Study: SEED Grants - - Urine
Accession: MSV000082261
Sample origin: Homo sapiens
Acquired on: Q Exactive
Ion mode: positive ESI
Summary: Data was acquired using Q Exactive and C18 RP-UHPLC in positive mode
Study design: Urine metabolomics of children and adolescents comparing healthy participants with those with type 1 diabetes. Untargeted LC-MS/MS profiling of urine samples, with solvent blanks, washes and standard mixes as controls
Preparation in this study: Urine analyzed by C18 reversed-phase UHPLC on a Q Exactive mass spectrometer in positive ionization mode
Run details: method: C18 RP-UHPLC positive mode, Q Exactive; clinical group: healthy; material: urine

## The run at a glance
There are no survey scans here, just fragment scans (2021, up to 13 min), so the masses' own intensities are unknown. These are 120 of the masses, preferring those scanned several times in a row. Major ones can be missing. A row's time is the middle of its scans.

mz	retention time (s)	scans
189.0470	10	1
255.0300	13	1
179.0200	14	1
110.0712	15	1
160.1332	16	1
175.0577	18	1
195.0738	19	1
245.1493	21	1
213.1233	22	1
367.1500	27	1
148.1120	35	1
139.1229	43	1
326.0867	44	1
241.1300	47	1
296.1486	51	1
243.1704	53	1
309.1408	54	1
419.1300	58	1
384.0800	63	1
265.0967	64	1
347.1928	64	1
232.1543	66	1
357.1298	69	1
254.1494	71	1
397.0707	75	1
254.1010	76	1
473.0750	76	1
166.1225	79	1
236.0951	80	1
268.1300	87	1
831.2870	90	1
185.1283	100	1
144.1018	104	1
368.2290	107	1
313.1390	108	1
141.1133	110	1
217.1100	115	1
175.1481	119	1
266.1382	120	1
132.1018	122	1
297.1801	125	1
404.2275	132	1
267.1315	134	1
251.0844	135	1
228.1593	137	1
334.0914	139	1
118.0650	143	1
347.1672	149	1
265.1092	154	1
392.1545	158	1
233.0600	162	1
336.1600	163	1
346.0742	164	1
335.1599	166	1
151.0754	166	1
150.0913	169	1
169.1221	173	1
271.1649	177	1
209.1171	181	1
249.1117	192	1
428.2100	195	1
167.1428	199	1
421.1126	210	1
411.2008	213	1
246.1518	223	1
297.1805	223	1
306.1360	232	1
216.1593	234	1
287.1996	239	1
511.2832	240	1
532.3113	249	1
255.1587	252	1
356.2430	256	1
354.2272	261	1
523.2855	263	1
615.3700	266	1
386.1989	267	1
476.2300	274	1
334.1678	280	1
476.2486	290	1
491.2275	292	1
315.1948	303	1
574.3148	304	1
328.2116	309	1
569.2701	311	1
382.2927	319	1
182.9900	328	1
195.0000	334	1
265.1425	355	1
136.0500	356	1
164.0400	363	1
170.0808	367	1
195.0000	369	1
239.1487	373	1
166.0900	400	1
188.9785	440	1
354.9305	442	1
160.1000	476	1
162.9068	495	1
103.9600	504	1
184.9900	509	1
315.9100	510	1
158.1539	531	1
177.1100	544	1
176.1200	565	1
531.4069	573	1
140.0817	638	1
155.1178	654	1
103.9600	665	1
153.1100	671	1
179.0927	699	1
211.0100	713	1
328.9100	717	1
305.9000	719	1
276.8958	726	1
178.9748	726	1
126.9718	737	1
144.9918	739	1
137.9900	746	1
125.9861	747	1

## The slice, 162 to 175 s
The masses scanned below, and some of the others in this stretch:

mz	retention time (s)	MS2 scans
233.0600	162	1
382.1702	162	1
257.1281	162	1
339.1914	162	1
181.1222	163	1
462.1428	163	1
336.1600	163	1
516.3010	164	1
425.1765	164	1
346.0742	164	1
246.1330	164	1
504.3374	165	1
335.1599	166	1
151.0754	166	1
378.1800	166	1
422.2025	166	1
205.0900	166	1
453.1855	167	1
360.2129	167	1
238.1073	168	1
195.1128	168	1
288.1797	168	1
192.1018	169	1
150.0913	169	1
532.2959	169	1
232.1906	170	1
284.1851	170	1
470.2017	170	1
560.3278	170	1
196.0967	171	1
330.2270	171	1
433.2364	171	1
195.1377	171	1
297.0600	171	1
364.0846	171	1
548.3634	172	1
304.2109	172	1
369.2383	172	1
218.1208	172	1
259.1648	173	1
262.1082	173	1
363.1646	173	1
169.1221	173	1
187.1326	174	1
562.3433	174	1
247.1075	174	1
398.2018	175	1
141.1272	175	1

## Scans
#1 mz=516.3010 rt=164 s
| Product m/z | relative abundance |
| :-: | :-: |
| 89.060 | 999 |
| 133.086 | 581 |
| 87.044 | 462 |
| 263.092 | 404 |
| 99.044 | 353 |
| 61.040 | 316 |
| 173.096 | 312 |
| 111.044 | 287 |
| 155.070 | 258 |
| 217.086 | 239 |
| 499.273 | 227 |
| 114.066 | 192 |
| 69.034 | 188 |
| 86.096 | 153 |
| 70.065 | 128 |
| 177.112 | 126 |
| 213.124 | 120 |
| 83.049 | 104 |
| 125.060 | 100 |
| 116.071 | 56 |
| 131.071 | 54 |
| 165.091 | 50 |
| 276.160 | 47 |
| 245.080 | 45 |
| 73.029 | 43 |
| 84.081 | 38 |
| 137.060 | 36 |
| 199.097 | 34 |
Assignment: Best ion formula, uncertain: C22H46NO12+.
Assigned peaks: 499.273: C22H43O12+ (loss of NH3) | 276.160: C16H22NO3+ | 263.092: C14H15O5+ | 245.080: C14H13O4+ | 217.086: C13H13O3+ | 177.112: C8H17O4+ | 173.096: C12H13O+ | 165.091: C10H13O2+ | 155.070: C8H11O3+ | 133.086: C6H13O3+ | 131.071: C6H11O3+ | 125.060: C7H9O2+ | 111.044: C6H7O2+ | 99.044: C5H7O2+ | 89.060: C4H9O2+ | 87.044: C4H7O2+ | 83.049: C5H7O+ | 73.029: C3H5O2+ | 69.034: C4H5O+
Structure candidates for C22H42O12 [M+NH4]+, most likely first: OCCOCCOCCOCCOC1COC2C(OCCOCCOCCOCCO)COC12 (0.27) | O=C(CCCCC(=O)OCCOCCOCCOCCO)OCCOCCOCCOCCO (0.06) | OCCOCCOCCOCCOCCOC1COC2C(OCCOCCOCCO)COC12 (in silico) (0.03) | something else (0.64)

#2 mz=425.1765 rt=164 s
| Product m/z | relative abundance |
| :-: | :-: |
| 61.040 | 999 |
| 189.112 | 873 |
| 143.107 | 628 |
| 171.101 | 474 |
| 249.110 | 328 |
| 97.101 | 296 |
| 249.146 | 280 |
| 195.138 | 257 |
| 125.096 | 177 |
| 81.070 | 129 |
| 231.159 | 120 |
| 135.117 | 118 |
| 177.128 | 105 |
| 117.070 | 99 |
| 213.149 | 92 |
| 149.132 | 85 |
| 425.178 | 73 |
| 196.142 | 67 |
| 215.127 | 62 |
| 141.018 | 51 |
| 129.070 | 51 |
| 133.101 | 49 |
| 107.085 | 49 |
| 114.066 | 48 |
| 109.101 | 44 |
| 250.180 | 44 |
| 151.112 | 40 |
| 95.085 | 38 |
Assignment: Best ion formula, uncertain: C19H30NaO9+. This ion alone may not settle the call.
Assigned peaks: 425.178: C19H30NaO9+ precursor | 249.146: C13H22NaO3+ | 249.110: C12H18NaO4+ | 231.159: C12H23O4+ | 215.127: C11H19O4+ | 213.149: C12H21O3+ | 195.138: C12H19O2+ | 189.112: C9H17O4+ | 177.128: C12H17O+ | 171.101: C9H15O3+ | 149.132: C11H17+ | 143.107: C8H15O2+ | 141.018: C6H5O4+ | 135.117: C10H15+ | 133.101: C10H13+ | 129.070: C10H9+ | 125.096: C8H13O+ | 117.070: C9H9+ | 109.101: C8H13+ | 107.085: C8H11+ | 97.101: C7H13+ | 81.070: C6H9+

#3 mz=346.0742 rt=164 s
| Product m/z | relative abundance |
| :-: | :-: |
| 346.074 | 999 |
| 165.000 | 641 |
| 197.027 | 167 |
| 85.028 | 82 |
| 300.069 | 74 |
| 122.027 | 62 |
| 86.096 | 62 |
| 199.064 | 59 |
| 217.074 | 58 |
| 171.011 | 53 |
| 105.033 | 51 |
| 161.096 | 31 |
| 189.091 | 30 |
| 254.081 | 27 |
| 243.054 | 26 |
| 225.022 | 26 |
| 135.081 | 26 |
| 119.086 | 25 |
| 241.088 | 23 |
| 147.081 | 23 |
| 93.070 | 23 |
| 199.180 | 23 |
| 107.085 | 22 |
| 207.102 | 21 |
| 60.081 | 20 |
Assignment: Precursor loses CH2O2 to 300.069. Small ions: 86.096 C5H12N+, 85.028 C4H5O2+.

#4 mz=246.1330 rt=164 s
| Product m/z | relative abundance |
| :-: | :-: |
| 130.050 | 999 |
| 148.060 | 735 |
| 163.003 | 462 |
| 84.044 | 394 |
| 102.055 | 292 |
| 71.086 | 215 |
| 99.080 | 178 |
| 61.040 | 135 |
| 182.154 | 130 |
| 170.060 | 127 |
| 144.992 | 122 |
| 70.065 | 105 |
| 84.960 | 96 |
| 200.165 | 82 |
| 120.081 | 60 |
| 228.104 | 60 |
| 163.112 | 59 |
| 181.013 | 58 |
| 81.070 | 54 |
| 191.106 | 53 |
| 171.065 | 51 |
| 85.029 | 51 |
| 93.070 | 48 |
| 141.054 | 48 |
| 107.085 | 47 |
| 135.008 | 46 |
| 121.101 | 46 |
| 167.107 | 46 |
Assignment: Tentatively Glu-C6:0, CCCCCC(=O)NC(CCC(=O)O)C(=O)O (C11H19NO5, [M+H]+). Class: Carboxylic acids and derivatives.
Assigned peaks: 167.107: C10H15O2+ (loss of CH5NO3) | 148.060: C5H10NO4+ (loss of C6H10O) | 141.054: C7H9O3+ | 130.050: C5H8NO3+ | 121.101: C9H13+ | 120.081: C8H10N+ | 107.085: C8H11+ | 102.055: C4H8NO2+ | 99.080: C6H11O+ | 93.070: C7H9+ | 85.029: C4H5O2+ | 84.044: C4H6NO+ | 81.070: C6H9+ | 71.086: C5H11+ | 70.065: C4H8N+
Structure candidates for C11H19NO5 [M+H]+, most likely first: Glu-C6:0, CCCCCC(=O)NC(CCC(=O)O)C(=O)O (0.56) | something else (0.44)

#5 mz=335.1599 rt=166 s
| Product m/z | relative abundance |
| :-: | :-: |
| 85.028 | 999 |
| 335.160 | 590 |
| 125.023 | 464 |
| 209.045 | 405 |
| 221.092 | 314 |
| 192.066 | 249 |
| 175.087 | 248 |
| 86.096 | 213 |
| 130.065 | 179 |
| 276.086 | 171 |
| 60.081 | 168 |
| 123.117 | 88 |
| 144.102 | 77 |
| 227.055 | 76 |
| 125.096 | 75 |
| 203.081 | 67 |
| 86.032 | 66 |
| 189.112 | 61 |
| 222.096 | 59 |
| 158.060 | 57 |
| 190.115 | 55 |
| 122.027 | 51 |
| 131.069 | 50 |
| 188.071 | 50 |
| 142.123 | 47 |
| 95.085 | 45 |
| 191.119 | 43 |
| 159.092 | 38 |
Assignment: Reads as calcium adduct ion (CaC11H27N4O5+).

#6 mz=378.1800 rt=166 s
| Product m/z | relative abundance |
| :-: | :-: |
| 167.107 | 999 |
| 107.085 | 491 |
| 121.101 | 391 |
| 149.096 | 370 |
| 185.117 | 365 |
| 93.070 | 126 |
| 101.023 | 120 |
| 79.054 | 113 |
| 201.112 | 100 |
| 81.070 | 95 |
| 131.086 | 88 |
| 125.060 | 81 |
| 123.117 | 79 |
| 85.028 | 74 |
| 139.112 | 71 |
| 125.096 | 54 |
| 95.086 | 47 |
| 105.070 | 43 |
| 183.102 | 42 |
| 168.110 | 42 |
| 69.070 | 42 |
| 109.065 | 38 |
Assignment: Formula candidates: C22H24N3O3+, score 0.10. Small ions: 149.096 C10H13O+, 139.112 C9H15O+, 131.086 C10H11+, 125.096 C8H13O+, 125.060 C7H9O2+, 123.117 C9H15+, 121.101 C9H13+, 107.085 C8H11+, 101.023 C4H5O3+, 93.070 C7H9+, 85.028 C4H5O2+, 81.070 C6H9+, 79.054 C6H7+.

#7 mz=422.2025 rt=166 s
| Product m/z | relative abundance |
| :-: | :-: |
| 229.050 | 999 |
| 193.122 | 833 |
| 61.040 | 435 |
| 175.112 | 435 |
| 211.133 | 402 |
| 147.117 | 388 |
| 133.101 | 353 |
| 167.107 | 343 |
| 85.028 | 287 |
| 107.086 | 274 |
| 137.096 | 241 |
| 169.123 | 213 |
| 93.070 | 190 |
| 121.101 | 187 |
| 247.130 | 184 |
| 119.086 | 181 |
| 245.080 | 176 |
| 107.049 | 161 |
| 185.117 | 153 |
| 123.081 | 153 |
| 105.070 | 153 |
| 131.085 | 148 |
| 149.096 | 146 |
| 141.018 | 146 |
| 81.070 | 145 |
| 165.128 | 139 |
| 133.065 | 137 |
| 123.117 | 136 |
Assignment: Likely formula C18H28O10 ([M+NH4]+, ion C18H32NO10+). This scan alone may not settle the call.
Assigned peaks: 229.050: C13H9O4+ | 211.133: C12H19O3+ | 193.122: C12H17O2+ | 185.117: C10H17O3+ | 175.112: C12H15O+ | 169.123: C10H17O2+ | 167.107: C10H15O2+ | 165.128: C11H17O+ | 149.096: C10H13O+ | 147.117: C11H15+ | 141.018: C6H5O4+ | 137.096: C9H13O+ | 133.101: C10H13+ | 133.065: C9H9O+ | 131.085: C10H11+ | 123.117: C9H15+ | 123.081: C8H11O+ | 121.101: C9H13+ | 119.086: C9H11+ | 107.086: C8H11+ | 107.049: C7H7O+ | 105.070: C8H9+ | 93.070: C7H9+ | 85.028: C4H5O2+ | 81.070: C6H9+

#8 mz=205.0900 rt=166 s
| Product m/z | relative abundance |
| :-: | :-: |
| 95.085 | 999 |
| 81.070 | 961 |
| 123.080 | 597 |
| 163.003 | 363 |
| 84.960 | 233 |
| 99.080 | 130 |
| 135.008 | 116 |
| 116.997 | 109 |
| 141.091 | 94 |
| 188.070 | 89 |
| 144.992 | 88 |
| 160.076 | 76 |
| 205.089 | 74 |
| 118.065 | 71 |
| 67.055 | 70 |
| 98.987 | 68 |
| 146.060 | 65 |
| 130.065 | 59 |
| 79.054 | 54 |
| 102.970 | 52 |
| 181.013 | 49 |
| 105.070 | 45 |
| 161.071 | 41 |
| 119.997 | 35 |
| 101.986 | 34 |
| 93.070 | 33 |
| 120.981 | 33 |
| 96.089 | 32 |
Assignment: Best ion formula, uncertain: C9H17O3S+.
Assigned peaks: 205.089: C9H17O3S+ precursor | 141.091: C8H13O2+ (loss of CH4OS) | 123.080: C8H11O+ | 105.070: C8H9+ | 99.080: C6H11O+ | 95.085: C7H11+ | 81.070: C6H9+ | 79.054: C6H7+ | 67.055: C5H7+

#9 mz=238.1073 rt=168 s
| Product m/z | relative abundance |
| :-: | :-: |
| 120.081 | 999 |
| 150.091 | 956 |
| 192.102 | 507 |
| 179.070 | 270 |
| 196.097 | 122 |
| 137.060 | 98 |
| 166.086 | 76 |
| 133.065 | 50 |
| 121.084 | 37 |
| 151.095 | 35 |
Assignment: Tentatively N-Acetyl-O-methyltyrosine, COc1ccc(CC(NC(C)=O)C(=O)O)cc1 or a related isomer (C12H15NO4, [M+H]+). Class: Carboxylic acids and derivatives.
Assigned peaks: 196.097: C10H14NO3+ (loss of C2H2O) | 192.102: C11H14NO2+ (loss of CH2O2) | 179.070: C10H11O3+ (loss of C2H5NO) | 166.086: C9H12NO2+ (loss of C3H4O2) | 150.091: C9H12NO+ (loss of C3H4O3) | 137.060: C8H9O2+ | 133.065: C9H9O+ | 120.081: C8H10N+
Structure candidates for C12H15NO4 [M+H]+, most likely first: N-Acetyl-O-methyltyrosine, COc1ccc(CC(NC(C)=O)C(=O)O)cc1 (0.45) | something else (0.55)

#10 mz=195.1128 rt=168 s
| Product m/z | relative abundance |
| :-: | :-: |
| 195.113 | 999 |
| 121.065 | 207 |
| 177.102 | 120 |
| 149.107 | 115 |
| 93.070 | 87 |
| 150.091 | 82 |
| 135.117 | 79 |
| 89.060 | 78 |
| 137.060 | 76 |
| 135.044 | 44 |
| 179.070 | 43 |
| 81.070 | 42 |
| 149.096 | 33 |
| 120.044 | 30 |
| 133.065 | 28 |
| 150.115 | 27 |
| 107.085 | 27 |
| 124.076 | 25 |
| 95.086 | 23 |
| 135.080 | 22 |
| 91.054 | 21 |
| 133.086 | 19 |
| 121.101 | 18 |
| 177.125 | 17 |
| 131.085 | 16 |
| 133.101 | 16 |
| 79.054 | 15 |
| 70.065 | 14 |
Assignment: The ion is C10H15N2O2+.
Assigned peaks: 195.113: C10H15N2O2+ precursor | 177.102: C10H13N2O+ (loss of H2O) | 150.115: C9H14N2+• | 150.091: C9H12NO+ (loss of CH3NO) | 149.107: C9H13N2+ (loss of CH2O2) | 137.060: C8H9O2+ (loss of C2H6N2) | 135.080: C9H11O+ (loss of CH4N2O) | 135.044: C8H7O2+ (loss of C2H8N2) | 133.065: C9H9O+ (loss of CH6N2O) | 124.076: C7H10NO+ (loss of C3H5NO) | 121.101: C9H13+ (loss of CH2N2O2) | 121.065: C8H9O+ (loss of C2H6N2O) | 120.044: C7H6NO+ (loss of C3H9NO) | 107.085: C8H11+ (loss of C2H4N2O2) | 95.086: C7H11+ | 93.070: C7H9+ | 91.054: C7H7+ | 81.070: C6H9+ | 79.054: C6H7+ | 70.065: C4H8N+

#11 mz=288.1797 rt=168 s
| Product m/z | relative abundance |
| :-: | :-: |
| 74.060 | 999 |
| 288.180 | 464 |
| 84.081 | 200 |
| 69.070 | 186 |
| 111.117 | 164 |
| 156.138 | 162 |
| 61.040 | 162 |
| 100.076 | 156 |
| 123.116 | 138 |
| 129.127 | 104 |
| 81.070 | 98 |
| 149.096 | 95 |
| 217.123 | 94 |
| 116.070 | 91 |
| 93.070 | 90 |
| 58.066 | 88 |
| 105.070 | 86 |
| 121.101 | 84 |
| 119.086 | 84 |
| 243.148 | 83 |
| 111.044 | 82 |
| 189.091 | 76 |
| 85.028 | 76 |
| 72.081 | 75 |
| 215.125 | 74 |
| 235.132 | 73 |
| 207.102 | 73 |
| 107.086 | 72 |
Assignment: Best ion formula, uncertain: C14H26NO5+.
Assigned peaks: 288.180: C14H26NO5+ precursor | 235.132: C14H19O3+ (loss of 2 H2O + NH3) | 217.123: C14H17O2+ | 207.102: C12H15O3+ | 189.091: C12H13O2+ | 156.138: C9H18NO+ | 149.096: C10H13O+ | 129.127: C8H17O+ | 123.116: C9H15+ | 121.101: C9H13+ | 119.086: C9H11+ | 116.070: C5H10NO2+ | 111.117: C8H15+ | 111.044: C6H7O2+ | 107.086: C8H11+ | 105.070: C8H9+ | 100.076: C5H10NO+ | 93.070: C7H9+ | 85.028: C4H5O2+ | 84.081: C5H10N+ | 81.070: C6H9+ | 74.060: C3H8NO+ | 72.081: C4H10N+ | 69.070: C5H9+ | 58.066: C3H8N+

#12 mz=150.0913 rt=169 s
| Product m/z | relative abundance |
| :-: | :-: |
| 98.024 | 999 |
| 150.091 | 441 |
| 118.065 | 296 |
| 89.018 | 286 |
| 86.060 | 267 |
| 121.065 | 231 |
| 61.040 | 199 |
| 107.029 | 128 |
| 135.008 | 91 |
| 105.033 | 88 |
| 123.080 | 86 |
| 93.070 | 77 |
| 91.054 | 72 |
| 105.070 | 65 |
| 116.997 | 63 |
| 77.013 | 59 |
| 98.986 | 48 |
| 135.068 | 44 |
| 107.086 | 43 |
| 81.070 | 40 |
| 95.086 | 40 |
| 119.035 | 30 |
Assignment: Best ion formula, uncertain: C9H12NO+. Some main peaks are unassigned, so the spectrum may be mixed.

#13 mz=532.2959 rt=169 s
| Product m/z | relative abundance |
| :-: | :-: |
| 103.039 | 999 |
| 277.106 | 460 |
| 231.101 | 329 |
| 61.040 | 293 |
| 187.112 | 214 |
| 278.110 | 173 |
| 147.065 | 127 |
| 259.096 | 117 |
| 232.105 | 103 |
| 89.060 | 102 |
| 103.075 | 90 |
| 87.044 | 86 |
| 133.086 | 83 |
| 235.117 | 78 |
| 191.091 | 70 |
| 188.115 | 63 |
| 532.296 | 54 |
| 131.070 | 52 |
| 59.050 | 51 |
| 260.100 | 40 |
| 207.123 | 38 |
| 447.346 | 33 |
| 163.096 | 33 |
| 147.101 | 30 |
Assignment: Best ion formula, uncertain: C22H46NO13+.
Assigned peaks: 532.296: C22H46NO13+ precursor | 277.106: C15H17O5+ | 259.096: C15H15O4+ | 235.117: C10H19O6+ | 231.101: C14H15O3+ | 191.091: C8H15O5+ | 187.112: C13H15O+ | 147.065: C6H11O4+ | 133.086: C6H13O3+ | 131.070: C6H11O3+ | 103.075: C5H11O2+ | 103.039: C4H7O3+ | 89.060: C4H9O2+ | 87.044: C4H7O2+ | 59.050: C3H7O+
Structure candidates for C22H42O13 [M+NH4]+, most likely first: COC(=O)COCCOCCOCCOCCOCCOCCOCCOCCOCC(=O)OC (0.15) | CCOC(=O)COCCOCCOCCOCCOCCOCCOCCOCCOCC(=O)O (in silico) (0.06) | something else (0.79)

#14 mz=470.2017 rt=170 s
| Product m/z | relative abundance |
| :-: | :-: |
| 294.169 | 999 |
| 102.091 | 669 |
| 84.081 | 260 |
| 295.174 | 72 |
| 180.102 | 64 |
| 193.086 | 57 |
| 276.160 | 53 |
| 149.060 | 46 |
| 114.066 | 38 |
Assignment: Best ion formula, uncertain: C22H32NO10+.
Assigned peaks: 294.169: C16H24NO4+ | 276.160: C16H22NO3+ | 193.086: C11H13O3+ | 180.102: C10H14NO2+ | 149.060: C9H9O2+ | 102.091: C5H12NO+ | 84.081: C5H10N+

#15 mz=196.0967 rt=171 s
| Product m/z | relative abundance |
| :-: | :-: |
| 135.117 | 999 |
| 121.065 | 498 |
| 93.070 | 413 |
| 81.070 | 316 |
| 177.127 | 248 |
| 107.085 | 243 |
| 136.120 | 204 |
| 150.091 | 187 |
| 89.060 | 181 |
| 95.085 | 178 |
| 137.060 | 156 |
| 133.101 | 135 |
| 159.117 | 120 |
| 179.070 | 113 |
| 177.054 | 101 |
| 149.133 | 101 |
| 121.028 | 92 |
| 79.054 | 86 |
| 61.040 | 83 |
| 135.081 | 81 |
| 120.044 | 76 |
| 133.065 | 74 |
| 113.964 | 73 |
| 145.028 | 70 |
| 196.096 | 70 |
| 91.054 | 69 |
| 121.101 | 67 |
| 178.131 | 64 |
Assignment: The ion is C10H14NO3+. May be an in-source fragment.
Assigned peaks: 196.096: C10H14NO3+ precursor | 179.070: C10H11O3+ (loss of NH3) | 150.091: C9H12NO+ (loss of CH2O2) | 137.060: C8H9O2+ (loss of C2H5NO) | 135.081: C9H11O+ (loss of CH3NO2) | 133.065: C9H9O+ (loss of CH5NO2) | 121.101: C9H13+ (loss of CHNO3) | 121.065: C8H9O+ (loss of C2H5NO2) | 121.028: C7H5O2+ (loss of C3H9NO) | 120.044: C7H6NO+ (loss of C3H8O2) | 107.085: C8H11+ (loss of C2H3NO3) | 95.085: C7H11+ | 93.070: C7H9+ | 91.054: C7H7+ | 89.060: C4H9O2+ | 81.070: C6H9+ | 79.054: C6H7+

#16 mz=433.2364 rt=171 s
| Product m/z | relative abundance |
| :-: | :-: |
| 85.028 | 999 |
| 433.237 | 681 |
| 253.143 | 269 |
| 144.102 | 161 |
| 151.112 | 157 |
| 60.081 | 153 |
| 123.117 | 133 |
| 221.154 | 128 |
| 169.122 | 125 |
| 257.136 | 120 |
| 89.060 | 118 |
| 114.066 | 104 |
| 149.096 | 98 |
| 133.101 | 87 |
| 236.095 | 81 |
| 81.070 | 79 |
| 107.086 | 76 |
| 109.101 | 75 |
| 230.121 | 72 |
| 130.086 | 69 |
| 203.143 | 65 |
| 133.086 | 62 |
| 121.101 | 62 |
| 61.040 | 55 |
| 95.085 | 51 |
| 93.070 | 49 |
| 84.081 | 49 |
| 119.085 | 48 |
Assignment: Likely formula C20H36N2O6S ([M+H]+, ion C20H37N2O6S+).
Assigned peaks: 433.237: C20H37N2O6S+ precursor | 257.136: C17H21S+ | 253.143: C14H21O4+ | 236.095: C9H18NO4S+ | 230.121: C11H20NO2S+ | 221.154: C14H21O2+ | 203.143: C14H19O+ | 169.122: C10H17O2+ | 151.112: C10H15O+ | 149.096: C10H13O+ | 144.102: C7H14NO2+ | 133.101: C10H13+ | 133.086: C6H13O3+ | 130.086: C6H12NO2+ | 123.117: C9H15+ | 121.101: C9H13+ | 119.085: C9H11+ | 109.101: C8H13+ | 107.086: C8H11+ | 95.085: C7H11+ | 93.070: C7H9+ | 89.060: C4H9O2+ | 85.028: C4H5O2+ | 84.081: C5H10N+ | 81.070: C6H9+ | 60.081: C3H10N+
Structure candidates for C20H36N2O6S [M+H]+, most likely first: CCCCCC=CC(CC(=O)OC(CC(=O)[O-])C[N+](C)(C)C)SCC(N)C(=O)O (in silico) (0.14) | CCCCCC=CC(CC(=O)OC(CCC(=O)[O-])[N+](C)(C)C)SCC(N)C(=O)O (in silico) (0.03) | something else (0.83)

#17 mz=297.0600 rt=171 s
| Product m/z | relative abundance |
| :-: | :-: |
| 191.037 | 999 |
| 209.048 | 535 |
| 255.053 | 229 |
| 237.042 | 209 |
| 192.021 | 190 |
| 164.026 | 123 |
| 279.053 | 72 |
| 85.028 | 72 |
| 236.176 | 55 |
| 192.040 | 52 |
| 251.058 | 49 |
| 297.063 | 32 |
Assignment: Best ion formula, uncertain: C13H13O8+. Some main peaks are unassigned, so the spectrum may be mixed.

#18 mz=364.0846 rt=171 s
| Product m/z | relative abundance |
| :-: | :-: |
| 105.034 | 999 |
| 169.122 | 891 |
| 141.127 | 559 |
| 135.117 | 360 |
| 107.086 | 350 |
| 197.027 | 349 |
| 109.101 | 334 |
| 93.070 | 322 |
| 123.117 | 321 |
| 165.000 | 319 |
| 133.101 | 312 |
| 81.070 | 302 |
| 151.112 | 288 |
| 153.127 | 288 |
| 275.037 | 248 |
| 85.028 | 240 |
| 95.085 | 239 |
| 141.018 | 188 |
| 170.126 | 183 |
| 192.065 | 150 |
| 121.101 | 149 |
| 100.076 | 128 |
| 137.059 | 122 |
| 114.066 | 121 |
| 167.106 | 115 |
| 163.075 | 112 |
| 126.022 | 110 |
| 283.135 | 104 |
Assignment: Formula candidates: C17H18NO6S+, score 0.88. If right, neutral C17H17NO6S, [M+H]+. Assuming C17H18NO6S+: fragments: 275.037 C14H11O4S+, 197.027 C9H9O3S+, 192.065 C10H10NO3+, 165.000 C8H5O2S+, 163.075 C10H11O2+, 141.018 C6H5O4+, 137.059 C8H9O2+, 133.101 C10H13+, 126.022 C2H8NO3S+, 121.101 C9H13+, 109.101 C8H13+, 107.086 C8H11+, 105.034 C7H5O+, 100.076 C5H10NO+, 95.085 C7H11+, 93.070 C7H9+, 85.028 C4H5O2+, 81.070 C6H9+.

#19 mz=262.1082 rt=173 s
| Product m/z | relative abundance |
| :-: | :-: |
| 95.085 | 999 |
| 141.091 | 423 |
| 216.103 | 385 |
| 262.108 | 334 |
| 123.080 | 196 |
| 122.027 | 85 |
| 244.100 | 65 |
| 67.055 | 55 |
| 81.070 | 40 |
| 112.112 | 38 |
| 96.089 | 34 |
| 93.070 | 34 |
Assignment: Precursor loses CH2O2 to 216.103. Small ions: 141.091 C8H13O2+, 123.080 C8H11O+, 95.085 C7H11+, 67.055 C5H7+.

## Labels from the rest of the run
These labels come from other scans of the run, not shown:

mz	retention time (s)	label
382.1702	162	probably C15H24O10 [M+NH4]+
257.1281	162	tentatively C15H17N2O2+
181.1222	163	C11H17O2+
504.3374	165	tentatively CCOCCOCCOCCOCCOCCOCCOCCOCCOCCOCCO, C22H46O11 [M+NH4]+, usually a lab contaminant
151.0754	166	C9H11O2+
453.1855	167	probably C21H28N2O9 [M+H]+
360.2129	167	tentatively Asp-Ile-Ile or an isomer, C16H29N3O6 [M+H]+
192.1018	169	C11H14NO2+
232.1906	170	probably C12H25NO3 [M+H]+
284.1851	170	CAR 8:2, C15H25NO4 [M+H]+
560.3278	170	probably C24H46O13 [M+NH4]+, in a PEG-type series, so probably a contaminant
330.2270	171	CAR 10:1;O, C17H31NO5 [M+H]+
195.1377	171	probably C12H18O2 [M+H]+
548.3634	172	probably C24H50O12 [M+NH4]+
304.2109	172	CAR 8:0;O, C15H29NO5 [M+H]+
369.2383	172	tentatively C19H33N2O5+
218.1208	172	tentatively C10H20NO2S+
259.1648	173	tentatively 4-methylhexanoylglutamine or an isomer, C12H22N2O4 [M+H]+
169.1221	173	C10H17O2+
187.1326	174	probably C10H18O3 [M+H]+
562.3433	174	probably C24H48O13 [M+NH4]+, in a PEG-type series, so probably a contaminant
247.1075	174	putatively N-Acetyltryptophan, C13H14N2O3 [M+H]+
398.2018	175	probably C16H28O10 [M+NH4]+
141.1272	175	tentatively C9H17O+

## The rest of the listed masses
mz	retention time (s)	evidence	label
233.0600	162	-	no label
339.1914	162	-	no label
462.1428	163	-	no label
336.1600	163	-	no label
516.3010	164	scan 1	tentatively C22H46NO12+, in a PEG-type series, so probably a contaminant
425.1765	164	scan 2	tentatively C19H30NaO9+
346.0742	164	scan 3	no label
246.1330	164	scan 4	tentatively Glu-C6:0, C11H19NO5 [M+H]+
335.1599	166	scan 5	probably a calcium adduct ion
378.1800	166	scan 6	no label
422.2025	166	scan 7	probably C18H28O10 [M+NH4]+
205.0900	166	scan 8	tentatively C9H17O3S+
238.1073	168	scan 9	tentatively N-Acetyl-O-methyltyrosine or an isomer, C12H15NO4 [M+H]+
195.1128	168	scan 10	C10H15N2O2+
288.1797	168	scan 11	tentatively C14H26NO5+
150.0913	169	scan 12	tentatively C9H12NO+ (the spectrum may be mixed)
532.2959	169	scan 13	tentatively C22H46NO13+
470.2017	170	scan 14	tentatively C22H32NO10+
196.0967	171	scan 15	C10H14NO3+
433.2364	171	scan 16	probably C20H36N2O6S [M+H]+
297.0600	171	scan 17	tentatively C13H13O8+ (the spectrum may be mixed)
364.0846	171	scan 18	no label
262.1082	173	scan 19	no label
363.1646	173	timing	probably [M+H-H2O]+ of the molecule that gives 398.2018 (C16H28O10)

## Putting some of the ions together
- At 175 s, 2 masses probably come from one molecule, C16H28O10: 398.2018 [M+NH4]+ and 363.1646 [M+H-H2O]+.